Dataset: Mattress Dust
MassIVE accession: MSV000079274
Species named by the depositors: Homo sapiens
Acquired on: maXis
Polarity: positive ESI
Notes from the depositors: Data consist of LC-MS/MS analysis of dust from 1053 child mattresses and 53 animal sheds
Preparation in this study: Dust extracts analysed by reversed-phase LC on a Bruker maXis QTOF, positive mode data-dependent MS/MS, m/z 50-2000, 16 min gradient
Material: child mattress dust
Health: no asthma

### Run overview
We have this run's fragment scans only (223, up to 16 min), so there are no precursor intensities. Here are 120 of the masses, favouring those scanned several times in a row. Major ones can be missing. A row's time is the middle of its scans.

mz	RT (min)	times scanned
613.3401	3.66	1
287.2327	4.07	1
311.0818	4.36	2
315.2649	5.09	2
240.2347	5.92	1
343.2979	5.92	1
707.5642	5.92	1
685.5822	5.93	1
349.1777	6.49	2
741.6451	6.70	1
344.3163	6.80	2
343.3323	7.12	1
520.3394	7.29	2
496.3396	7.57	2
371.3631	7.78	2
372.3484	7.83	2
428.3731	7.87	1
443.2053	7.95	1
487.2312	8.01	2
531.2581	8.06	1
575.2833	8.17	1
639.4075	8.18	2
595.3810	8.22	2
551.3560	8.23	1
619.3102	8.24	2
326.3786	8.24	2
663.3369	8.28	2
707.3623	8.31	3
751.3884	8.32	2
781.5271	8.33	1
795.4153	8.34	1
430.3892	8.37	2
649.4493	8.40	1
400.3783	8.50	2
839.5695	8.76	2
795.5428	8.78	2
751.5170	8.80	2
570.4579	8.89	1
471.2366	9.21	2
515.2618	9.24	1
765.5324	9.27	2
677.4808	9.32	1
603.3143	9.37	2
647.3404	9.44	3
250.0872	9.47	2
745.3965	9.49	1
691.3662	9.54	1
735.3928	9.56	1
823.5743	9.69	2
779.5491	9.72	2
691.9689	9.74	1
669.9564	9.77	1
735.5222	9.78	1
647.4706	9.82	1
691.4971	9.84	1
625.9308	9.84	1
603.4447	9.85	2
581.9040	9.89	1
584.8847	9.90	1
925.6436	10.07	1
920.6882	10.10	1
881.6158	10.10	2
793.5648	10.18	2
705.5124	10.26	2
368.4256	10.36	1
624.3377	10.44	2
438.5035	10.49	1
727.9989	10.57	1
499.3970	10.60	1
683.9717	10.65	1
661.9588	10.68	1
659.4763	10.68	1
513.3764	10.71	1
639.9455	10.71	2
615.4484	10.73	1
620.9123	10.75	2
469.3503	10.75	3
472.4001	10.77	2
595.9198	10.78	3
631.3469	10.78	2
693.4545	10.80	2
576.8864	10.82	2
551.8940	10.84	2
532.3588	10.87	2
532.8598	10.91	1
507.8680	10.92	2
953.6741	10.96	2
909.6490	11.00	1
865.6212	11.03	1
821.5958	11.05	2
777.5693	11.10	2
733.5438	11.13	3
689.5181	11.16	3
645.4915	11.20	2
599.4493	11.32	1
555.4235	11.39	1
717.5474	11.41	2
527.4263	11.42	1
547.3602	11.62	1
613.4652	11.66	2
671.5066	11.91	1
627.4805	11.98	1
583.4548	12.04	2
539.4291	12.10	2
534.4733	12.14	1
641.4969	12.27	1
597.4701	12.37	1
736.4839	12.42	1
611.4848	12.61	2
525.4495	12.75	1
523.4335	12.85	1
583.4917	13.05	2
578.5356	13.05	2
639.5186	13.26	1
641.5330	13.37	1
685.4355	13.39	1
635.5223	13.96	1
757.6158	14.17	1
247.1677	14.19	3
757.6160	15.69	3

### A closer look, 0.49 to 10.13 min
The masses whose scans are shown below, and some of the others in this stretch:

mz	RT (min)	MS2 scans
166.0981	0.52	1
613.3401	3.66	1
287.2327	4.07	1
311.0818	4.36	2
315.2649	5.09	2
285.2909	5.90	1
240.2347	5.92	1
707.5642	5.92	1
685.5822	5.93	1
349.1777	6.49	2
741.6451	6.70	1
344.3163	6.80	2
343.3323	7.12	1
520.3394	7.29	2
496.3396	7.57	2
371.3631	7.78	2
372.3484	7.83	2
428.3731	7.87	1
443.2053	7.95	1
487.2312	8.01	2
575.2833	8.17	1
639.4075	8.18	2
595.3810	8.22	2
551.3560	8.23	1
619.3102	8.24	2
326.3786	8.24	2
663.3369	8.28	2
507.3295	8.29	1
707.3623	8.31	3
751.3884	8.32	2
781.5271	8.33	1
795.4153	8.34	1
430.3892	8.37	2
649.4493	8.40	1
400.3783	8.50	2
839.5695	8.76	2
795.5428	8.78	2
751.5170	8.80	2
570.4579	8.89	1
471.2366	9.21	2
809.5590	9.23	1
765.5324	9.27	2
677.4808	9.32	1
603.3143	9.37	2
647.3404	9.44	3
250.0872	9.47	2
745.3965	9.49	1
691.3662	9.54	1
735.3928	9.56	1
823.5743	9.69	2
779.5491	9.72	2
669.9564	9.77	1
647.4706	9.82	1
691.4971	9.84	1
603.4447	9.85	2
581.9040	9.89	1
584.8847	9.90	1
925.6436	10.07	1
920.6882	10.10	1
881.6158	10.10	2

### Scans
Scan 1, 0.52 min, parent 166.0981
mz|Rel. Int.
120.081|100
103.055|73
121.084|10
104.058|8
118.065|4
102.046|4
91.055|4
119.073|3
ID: Ranked ion formulas (unconfirmed): C8H12N3O+ 0.24. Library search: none.

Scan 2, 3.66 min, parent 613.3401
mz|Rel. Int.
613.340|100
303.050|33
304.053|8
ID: Composition C26H54NaO14+; not identified further. This ion alone may not settle the call.

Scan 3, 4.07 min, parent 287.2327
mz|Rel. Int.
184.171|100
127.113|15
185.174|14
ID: Likely carboxymethyl-dimethyl-[3-(octanoylamino)propyl]azanium, CCCCCCCC(=O)NCCC[N+](C)(C)CC(=O)[O-] (C15H30N2O3, [M+H]+).
Peak assignments:
  184.171 = C11H22NO+ (*CCCNC(=O)CCCCCCC)
  127.113 = C8H15O+ (*C(=O)CCCCCCC)
Ranked candidates for C15H30N2O3 [M+H]+:
  carboxymethyl-dimethyl-[3-(octanoylamino)propyl]azanium, CCCCCCCC(=O)NCCC[N+](C)(C)CC(=O)[O-], p=0.82
  something else, p=0.18

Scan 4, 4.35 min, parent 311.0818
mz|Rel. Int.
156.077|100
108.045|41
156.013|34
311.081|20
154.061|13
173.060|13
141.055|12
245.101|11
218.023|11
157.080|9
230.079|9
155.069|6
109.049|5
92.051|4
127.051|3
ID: Likely Sulfadimethoxine, COc1cc(NS(=O)(=O)c2ccc(N)cc2)nc(OC)n1 (C12H14N4O4S, [M+H]+).
Peak assignments:
  311.081 = C12H15N4O4S+ (precursor)
  245.101 = C12H13N4O2+ (H2O2S lost)
  218.023 = C6H8N3O4S+ (*S(=O)(=O)Nc1cc(OC)nc(OC)n1)
  156.077 = C6H10N3O2+ (*Nc1cc(OC)nc(OC)n1)
  156.013 = C6H6NO2S+ (*S(=O)(=O)c1ccc(N)cc1)
  155.069 = C8H11O3+ (C4H4N4OS lost)
  154.061 = C6H8N3O2+ (*Nc1cc(OC)nc(OC)n1)
  141.055 = C7H9O3+ (C5H6N4OS lost)
  108.045 = C6H6NO+
Ranked candidates for C12H14N4O4S [M+H]+:
  Sulfadimethoxine, COc1cc(NS(=O)(=O)c2ccc(N)cc2)nc(OC)n1, p=0.78
  sulphamoprine, COc1cc(OC)nc(NS(=O)(=O)c2ccc(N)cc2)n1, p=0.09
  Sulfadoxine, COc1ncnc(NS(=O)(=O)c2ccc(N)cc2)c1OC, p=0.05
  something else, p=0.08

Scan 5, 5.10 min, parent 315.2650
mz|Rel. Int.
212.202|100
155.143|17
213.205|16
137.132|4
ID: [M+H]+ of C17H34N2O3; best candidate, uncertain: 2-[3-(decanoylamino)propyl-dimethylazaniumyl]acetate, CCCCCCCCCC(=O)NCCC[N+](C)(C)CC(=O)[O-].
Peak assignments:
  212.202 = C13H26NO+ (C4H9NO2 lost)
  155.143 = C10H19O+ (C7H16N2O2 lost)
  137.132 = C10H17+ (C7H18N2O3 lost)
Ranked candidates for C17H34N2O3 [M+H]+:
  2-[3-(decanoylamino)propyl-dimethylazaniumyl]acetate, CCCCCCCCCC(=O)NCCC[N+](C)(C)CC(=O)[O-], p=0.54
  something else, p=0.46

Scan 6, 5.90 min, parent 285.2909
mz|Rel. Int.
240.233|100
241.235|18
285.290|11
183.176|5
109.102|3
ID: Likely N-[3-(Dimethylamino)propyl]dodecanamide, CCCCCCCCCCCC(=O)NCCCN(C)C or a close isomer (C17H36N2O, [M+H]+).
Peak assignments:
  285.290 = C17H37N2O+ (precursor)
  240.233 = C15H30NO+ (C2H7N lost)
  183.176 = C12H23O+ (C5H14N2 lost)

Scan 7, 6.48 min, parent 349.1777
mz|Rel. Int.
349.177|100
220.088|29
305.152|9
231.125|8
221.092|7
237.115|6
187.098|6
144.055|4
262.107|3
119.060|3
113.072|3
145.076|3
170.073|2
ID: Likely c1ccc(Nc2nc(Nc3ccccc3)nc(N3CCOCC3)n2)cc1 (C19H20N6O, [M+H]+).
Peak assignments:
  349.177 = C19H21N6O+ (precursor)
  305.152 = C17H17N6+ (C2H4O lost)
  262.107 = C15H12N5+ (*c1nc(Nc2ccccc2)nc(Nc2ccccc2)n1)
  237.115 = C14H13N4+ (C5H8N2O lost)
  231.125 = C12H15N4O+ (C7H6N2 lost)
  220.088 = C14H10N3+ (C5H11N3O lost)
  187.098 = C10H11N4+ (C9H10N2O lost)
  145.076 = C9H9N2+
  144.055 = C8H6N3+
  119.060 = C7H7N2+
  113.072 = C5H9N2O+
Ranked candidates for C19H20N6O [M+H]+:
  c1ccc(Nc2nc(Nc3ccccc3)nc(N3CCOCC3)n2)cc1, p=0.78
  something else, p=0.22

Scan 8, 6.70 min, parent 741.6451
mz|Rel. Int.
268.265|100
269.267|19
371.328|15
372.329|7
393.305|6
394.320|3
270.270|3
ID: Ion formula probably C42H85N4O6+.
Peak assignments:
  268.265 = C17H34NO+

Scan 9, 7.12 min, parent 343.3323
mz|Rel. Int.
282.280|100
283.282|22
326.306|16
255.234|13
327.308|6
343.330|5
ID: Ion C20H43N2O2+, likely [M+H]+ of C20H42N2O2; structure open.
Peak assignments:
  343.330 = C20H43N2O2+ (precursor)
  326.306 = C20H40NO2+ (NH3 lost)
  282.280 = C18H36NO+ (C2H7NO lost)
  255.234 = C16H31O2+ (C4H12N2 lost)

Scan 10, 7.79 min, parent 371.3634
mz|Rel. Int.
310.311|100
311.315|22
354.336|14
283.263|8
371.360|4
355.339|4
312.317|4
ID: Ion C22H47N2O2+, likely [M+H]+ of C22H46N2O2; structure open.
Peak assignments:
  371.360 = C22H47N2O2+ (precursor)
  354.336 = C22H44NO2+ (NH3 lost)
  310.311 = C20H40NO+ (C2H7NO lost)
  283.263 = C18H35O2+ (C4H12N2 lost)

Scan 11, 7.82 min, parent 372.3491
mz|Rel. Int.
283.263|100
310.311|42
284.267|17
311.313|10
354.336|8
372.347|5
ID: Ion C22H46NO3+, likely [M+H]+ of C22H45NO3; structure open.
Peak assignments:
  372.347 = C22H46NO3+ (precursor)
  354.336 = C22H44NO2+ (H2O lost)
  310.311 = C20H40NO+ (C2H6O2 lost)
  283.263 = C18H35O2+ (C4H11NO lost)
Ranked candidates for C22H46NO3 [M]+:
  2-hexadecanoyloxyethyl-(2-hydroxyethyl)-dimethylazanium, CCCCCCCCCCCCCCCC(=O)OCC[N+](C)(C)CCO, p=0.11
  something else, p=0.89

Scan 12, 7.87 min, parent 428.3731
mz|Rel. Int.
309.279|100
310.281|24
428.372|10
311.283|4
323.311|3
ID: [M]+ of C25H50NO4; a weak lead is CCCCCCCCC=CCCCCCCCC(=O)OCC[N+](C)(CCO)CCO or something close to it.
Peak assignments:
  428.372 = C25H50NO4+ (precursor)
  309.279 = C20H37O2+ (C5H13NO2 lost)

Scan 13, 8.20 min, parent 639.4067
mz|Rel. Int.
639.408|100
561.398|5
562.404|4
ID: Likely Nonoxynol-9, CCCCCCCCCc1ccc(OCCOCCOCCOCCOCCOCCOCCOCCOCCO)cc1 or a close isomer (C33H60O10, [M+Na]+). This ion alone may not settle the call.

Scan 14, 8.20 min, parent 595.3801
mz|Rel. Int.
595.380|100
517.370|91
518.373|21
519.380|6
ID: Composition C31H56NaO9+; not identified further. This ion alone may not settle the call.

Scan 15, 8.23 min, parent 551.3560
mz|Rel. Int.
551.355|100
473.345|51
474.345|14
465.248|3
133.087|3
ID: Ion formula probably C29H52NaO8+. This ion alone may not settle the call.

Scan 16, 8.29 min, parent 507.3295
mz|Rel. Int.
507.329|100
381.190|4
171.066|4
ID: Ion C27H48NaO7+, likely [M+Na]+ of C27H48O7; structure open. This ion alone may not settle the call.
Peak assignments:
  507.329 = C27H48NaO7+ (precursor)
  381.190 = C18H30NaO7+ (C9H18 lost)
  171.066 = C8H11O4+

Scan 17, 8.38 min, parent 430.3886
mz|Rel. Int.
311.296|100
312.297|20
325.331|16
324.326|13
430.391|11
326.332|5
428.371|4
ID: [M]+ of C25H52NO4; a weak lead is bis(2-hydroxyethyl)-methyl-(2-octadecanoyloxyethyl)azanium, CCCCCCCCCCCCCCCCCC(=O)OCC[N+](C)(CCO)CCO or something close to it.
Peak assignments:
  430.391 = C25H52NO4+ (precursor)
  324.326 = C21H42NO+ (C4H10O3 lost)
  311.296 = C20H39O2+ (C5H13NO2 lost)

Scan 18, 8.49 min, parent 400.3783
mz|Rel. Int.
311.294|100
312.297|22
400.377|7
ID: [M]+ of C24H50NO3; a weak lead is 2-hydroxyethyl-dimethyl-(2-octadecanoyloxyethyl)azanium, CCCCCCCCCCCCCCCCCC(=O)OCC[N+](C)(C)CCO or something close to it.
Peak assignments:
  400.377 = C24H50NO3+ (precursor)
  311.294 = C20H39O2+ (C4H11NO lost)

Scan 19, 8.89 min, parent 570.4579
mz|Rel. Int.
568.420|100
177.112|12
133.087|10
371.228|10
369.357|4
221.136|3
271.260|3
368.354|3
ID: Ion C29H64NO9+, likely [M+NH4]+ of C29H60O9; structure open. Some main peaks are unassigned, so the spectrum may be mixed.

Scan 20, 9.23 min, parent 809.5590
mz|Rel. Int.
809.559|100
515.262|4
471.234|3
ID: Composition C40H82NaO14+; not identified further. This ion alone may not settle the call.

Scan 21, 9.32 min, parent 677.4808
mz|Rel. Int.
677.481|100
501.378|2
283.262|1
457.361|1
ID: Ion C34H70NaO11+, likely [M+Na]+ of C34H70O11; structure open. This ion alone may not settle the call.
Peak assignments:
  677.481 = C34H70NaO11+ (precursor)
  501.378 = C26H54NaO7+ (C8H16O4 lost)
  283.262 = C18H35O2+

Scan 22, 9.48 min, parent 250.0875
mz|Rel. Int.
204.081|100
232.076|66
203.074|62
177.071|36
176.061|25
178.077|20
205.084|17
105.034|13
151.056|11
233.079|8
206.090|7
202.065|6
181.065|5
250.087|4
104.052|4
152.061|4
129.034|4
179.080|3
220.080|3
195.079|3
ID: Level 3: C16H11NO2 | [M+H]+ | 2-Cyano-3,3-diphenylacrylic acid or isomer | N#CC(C(=O)O)=C(c1ccccc1)c1ccccc1.
Peak assignments:
  250.087 = C16H12NO2+ (precursor)
  232.076 = C16H10NO+ (H2O lost)
  204.081 = C15H10N+ (CH2O2 lost)
  177.071 = C14H9+ (C2H3NO2 lost)
  105.034 = C7H5O+ (C9H7NO lost)

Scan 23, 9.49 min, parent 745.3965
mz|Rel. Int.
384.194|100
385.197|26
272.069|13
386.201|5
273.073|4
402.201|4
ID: Composition C48H54N2NaO4+; not identified further.

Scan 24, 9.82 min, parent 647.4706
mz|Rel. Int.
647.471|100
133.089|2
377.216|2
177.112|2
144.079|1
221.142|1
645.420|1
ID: Ion formula probably C33H68NaO10+. This ion alone may not settle the call.
Peak assignments:
  647.471 = C33H68NaO10+ (precursor)
  377.216 = C16H34NaO8+
  177.112 = C8H17O4+

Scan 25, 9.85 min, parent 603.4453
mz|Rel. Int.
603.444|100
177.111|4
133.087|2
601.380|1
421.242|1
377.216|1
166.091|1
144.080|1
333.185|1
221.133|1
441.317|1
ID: Ion C31H64NaO9+, likely [M+Na]+ of C31H64O9; structure open. This scan alone may not settle the call.
Peak assignments:
  603.444 = C31H64NaO9+ (precursor)
  441.317 = C23H46NaO6+ (C8H18O3 lost)
  421.242 = C18H38NaO9+ (C13H26 lost)
  377.216 = C16H34NaO8+
  333.185 = C14H30NaO7+
  221.133 = C17H17+
Ranked candidates for C31H64O9 [M+Na]+:
  CCCCCCCCCCCCCCCOCCOCCOCCOCCOCCOCCOCCOCCO, p=0.20
  CCCCCCCCCCCCCOCCOCCOCCOCCOCCOCCOCCOCCOCC, p=0.12
  CCCCCCCCCCCCOCC(C)OCC(C)OCC(C)OCCOCCOCCOCCOCCO, p=0.03
  something else, p=0.65

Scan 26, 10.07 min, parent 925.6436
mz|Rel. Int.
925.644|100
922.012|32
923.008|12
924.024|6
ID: Ion formula probably C46H94NaO16+. This ion alone may not settle the call.

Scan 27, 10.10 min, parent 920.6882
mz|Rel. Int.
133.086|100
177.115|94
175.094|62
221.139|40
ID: Ion formula probably C46H98NO16+. This scan alone may not settle the call.
Peak assignments:
  221.139 = C10H21O5+
  133.086 = C6H13O3+

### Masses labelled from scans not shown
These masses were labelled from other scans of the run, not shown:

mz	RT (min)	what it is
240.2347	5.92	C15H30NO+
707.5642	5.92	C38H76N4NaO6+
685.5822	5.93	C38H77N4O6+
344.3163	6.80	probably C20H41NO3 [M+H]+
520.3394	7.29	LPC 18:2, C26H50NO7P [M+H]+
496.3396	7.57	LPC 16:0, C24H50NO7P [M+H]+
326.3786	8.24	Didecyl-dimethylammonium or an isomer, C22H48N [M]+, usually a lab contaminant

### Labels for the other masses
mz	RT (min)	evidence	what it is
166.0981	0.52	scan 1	not assigned
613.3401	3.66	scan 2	probably C26H54NaO14+
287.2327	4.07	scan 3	likely carboxymethyl-dimethyl-[3-(octanoylamino)propyl]azanium, C15H30N2O3 [M+H]+, usually a lab contaminant
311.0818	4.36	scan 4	likely Sulfadimethoxine, C12H14N4O4S [M+H]+, often an added standard
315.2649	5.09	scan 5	tentatively 2-[3-(decanoylamino)propyl-dimethylazaniumyl]acetate, C17H34N2O3 [M+H]+, usually a lab contaminant
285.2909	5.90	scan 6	likely N-[3-(Dimethylamino)propyl]dodecanamide or an isomer, C17H36N2O [M+H]+, usually a lab contaminant
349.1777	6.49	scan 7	likely c1ccc(Nc2nc(Nc3ccccc3)nc(N3CCOCC3)n2)cc1, C19H20N6O [M+H]+, usually a lab contaminant
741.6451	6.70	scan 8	tentatively C42H85N4O6+
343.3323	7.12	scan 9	probably C20H42N2O2 [M+H]+
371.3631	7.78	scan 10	probably C22H46N2O2 [M+H]+
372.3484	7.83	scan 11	probably C22H45NO3 [M+H]+
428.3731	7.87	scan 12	tentatively CCCCCCCCC=CCCCCCCCC(=O)OCC[N+](C)(CCO)CCO or an isomer, C25H50NO4 [M]+, usually a lab contaminant
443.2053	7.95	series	probably an ethoxylated polymer, in a series 44.026 Da apart in neutral mass
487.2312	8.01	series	probably an ethoxylated polymer, in a series 44.026 Da apart in neutral mass
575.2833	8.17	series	probably an ethoxylated polymer, in a series 44.026 Da apart in neutral mass
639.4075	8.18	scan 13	likely Nonoxynol-9 or an isomer, C33H60O10 [M+Na]+, usually a lab contaminant
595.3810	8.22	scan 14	probably C31H56NaO9+
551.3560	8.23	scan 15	tentatively C29H52NaO8+
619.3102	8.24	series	probably an ethoxylated polymer, in a series 44.026 Da apart in neutral mass
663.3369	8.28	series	probably an ethoxylated polymer, in a series 44.026 Da apart in neutral mass
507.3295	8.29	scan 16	probably C27H48O7 [M+Na]+
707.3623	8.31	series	probably an ethoxylated polymer, in a series 44.026 Da apart in neutral mass
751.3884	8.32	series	probably an ethoxylated polymer, in a series 44.026 Da apart in neutral mass
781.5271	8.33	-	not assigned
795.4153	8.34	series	probably an ethoxylated polymer, in a series 44.026 Da apart in neutral mass
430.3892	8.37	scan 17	tentatively bis(2-hydroxyethyl)-methyl-(2-octadecanoyloxyethyl)azanium or an isomer, C25H52NO4 [M]+, usually a lab contaminant
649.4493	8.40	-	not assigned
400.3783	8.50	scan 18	tentatively 2-hydroxyethyl-dimethyl-(2-octadecanoyloxyethyl)azanium or an isomer, C24H50NO3 [M]+, usually a lab contaminant
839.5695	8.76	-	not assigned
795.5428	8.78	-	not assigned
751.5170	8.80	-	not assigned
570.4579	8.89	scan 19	probably C29H60O9 [M+NH4]+ (the spectrum may be mixed)
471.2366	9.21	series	probably an ethoxylated polymer, in a series 44.026 Da apart in neutral mass
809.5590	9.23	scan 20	probably C40H82NaO14+
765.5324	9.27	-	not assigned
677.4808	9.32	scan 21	probably C34H70O11 [M+Na]+
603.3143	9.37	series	probably an ethoxylated polymer, in a series 44.026 Da apart in neutral mass
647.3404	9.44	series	probably an ethoxylated polymer, in a series 44.026 Da apart in neutral mass
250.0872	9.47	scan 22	tentatively 2-Cyano-3,3-diphenylacrylic acid or an isomer, C16H11NO2 [M+H]+
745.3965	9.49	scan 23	C48H54N2NaO4+
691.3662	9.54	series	probably an ethoxylated polymer, in a series 44.026 Da apart in neutral mass
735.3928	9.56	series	probably an ethoxylated polymer, in a series 44.026 Da apart in neutral mass
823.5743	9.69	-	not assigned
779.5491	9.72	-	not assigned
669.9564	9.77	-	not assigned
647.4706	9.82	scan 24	tentatively C33H68NaO10+
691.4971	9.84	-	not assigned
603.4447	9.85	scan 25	probably C31H64O9 [M+Na]+
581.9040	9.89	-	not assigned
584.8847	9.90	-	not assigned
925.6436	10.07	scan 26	tentatively C46H94NaO16+
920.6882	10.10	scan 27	tentatively C46H98NO16+
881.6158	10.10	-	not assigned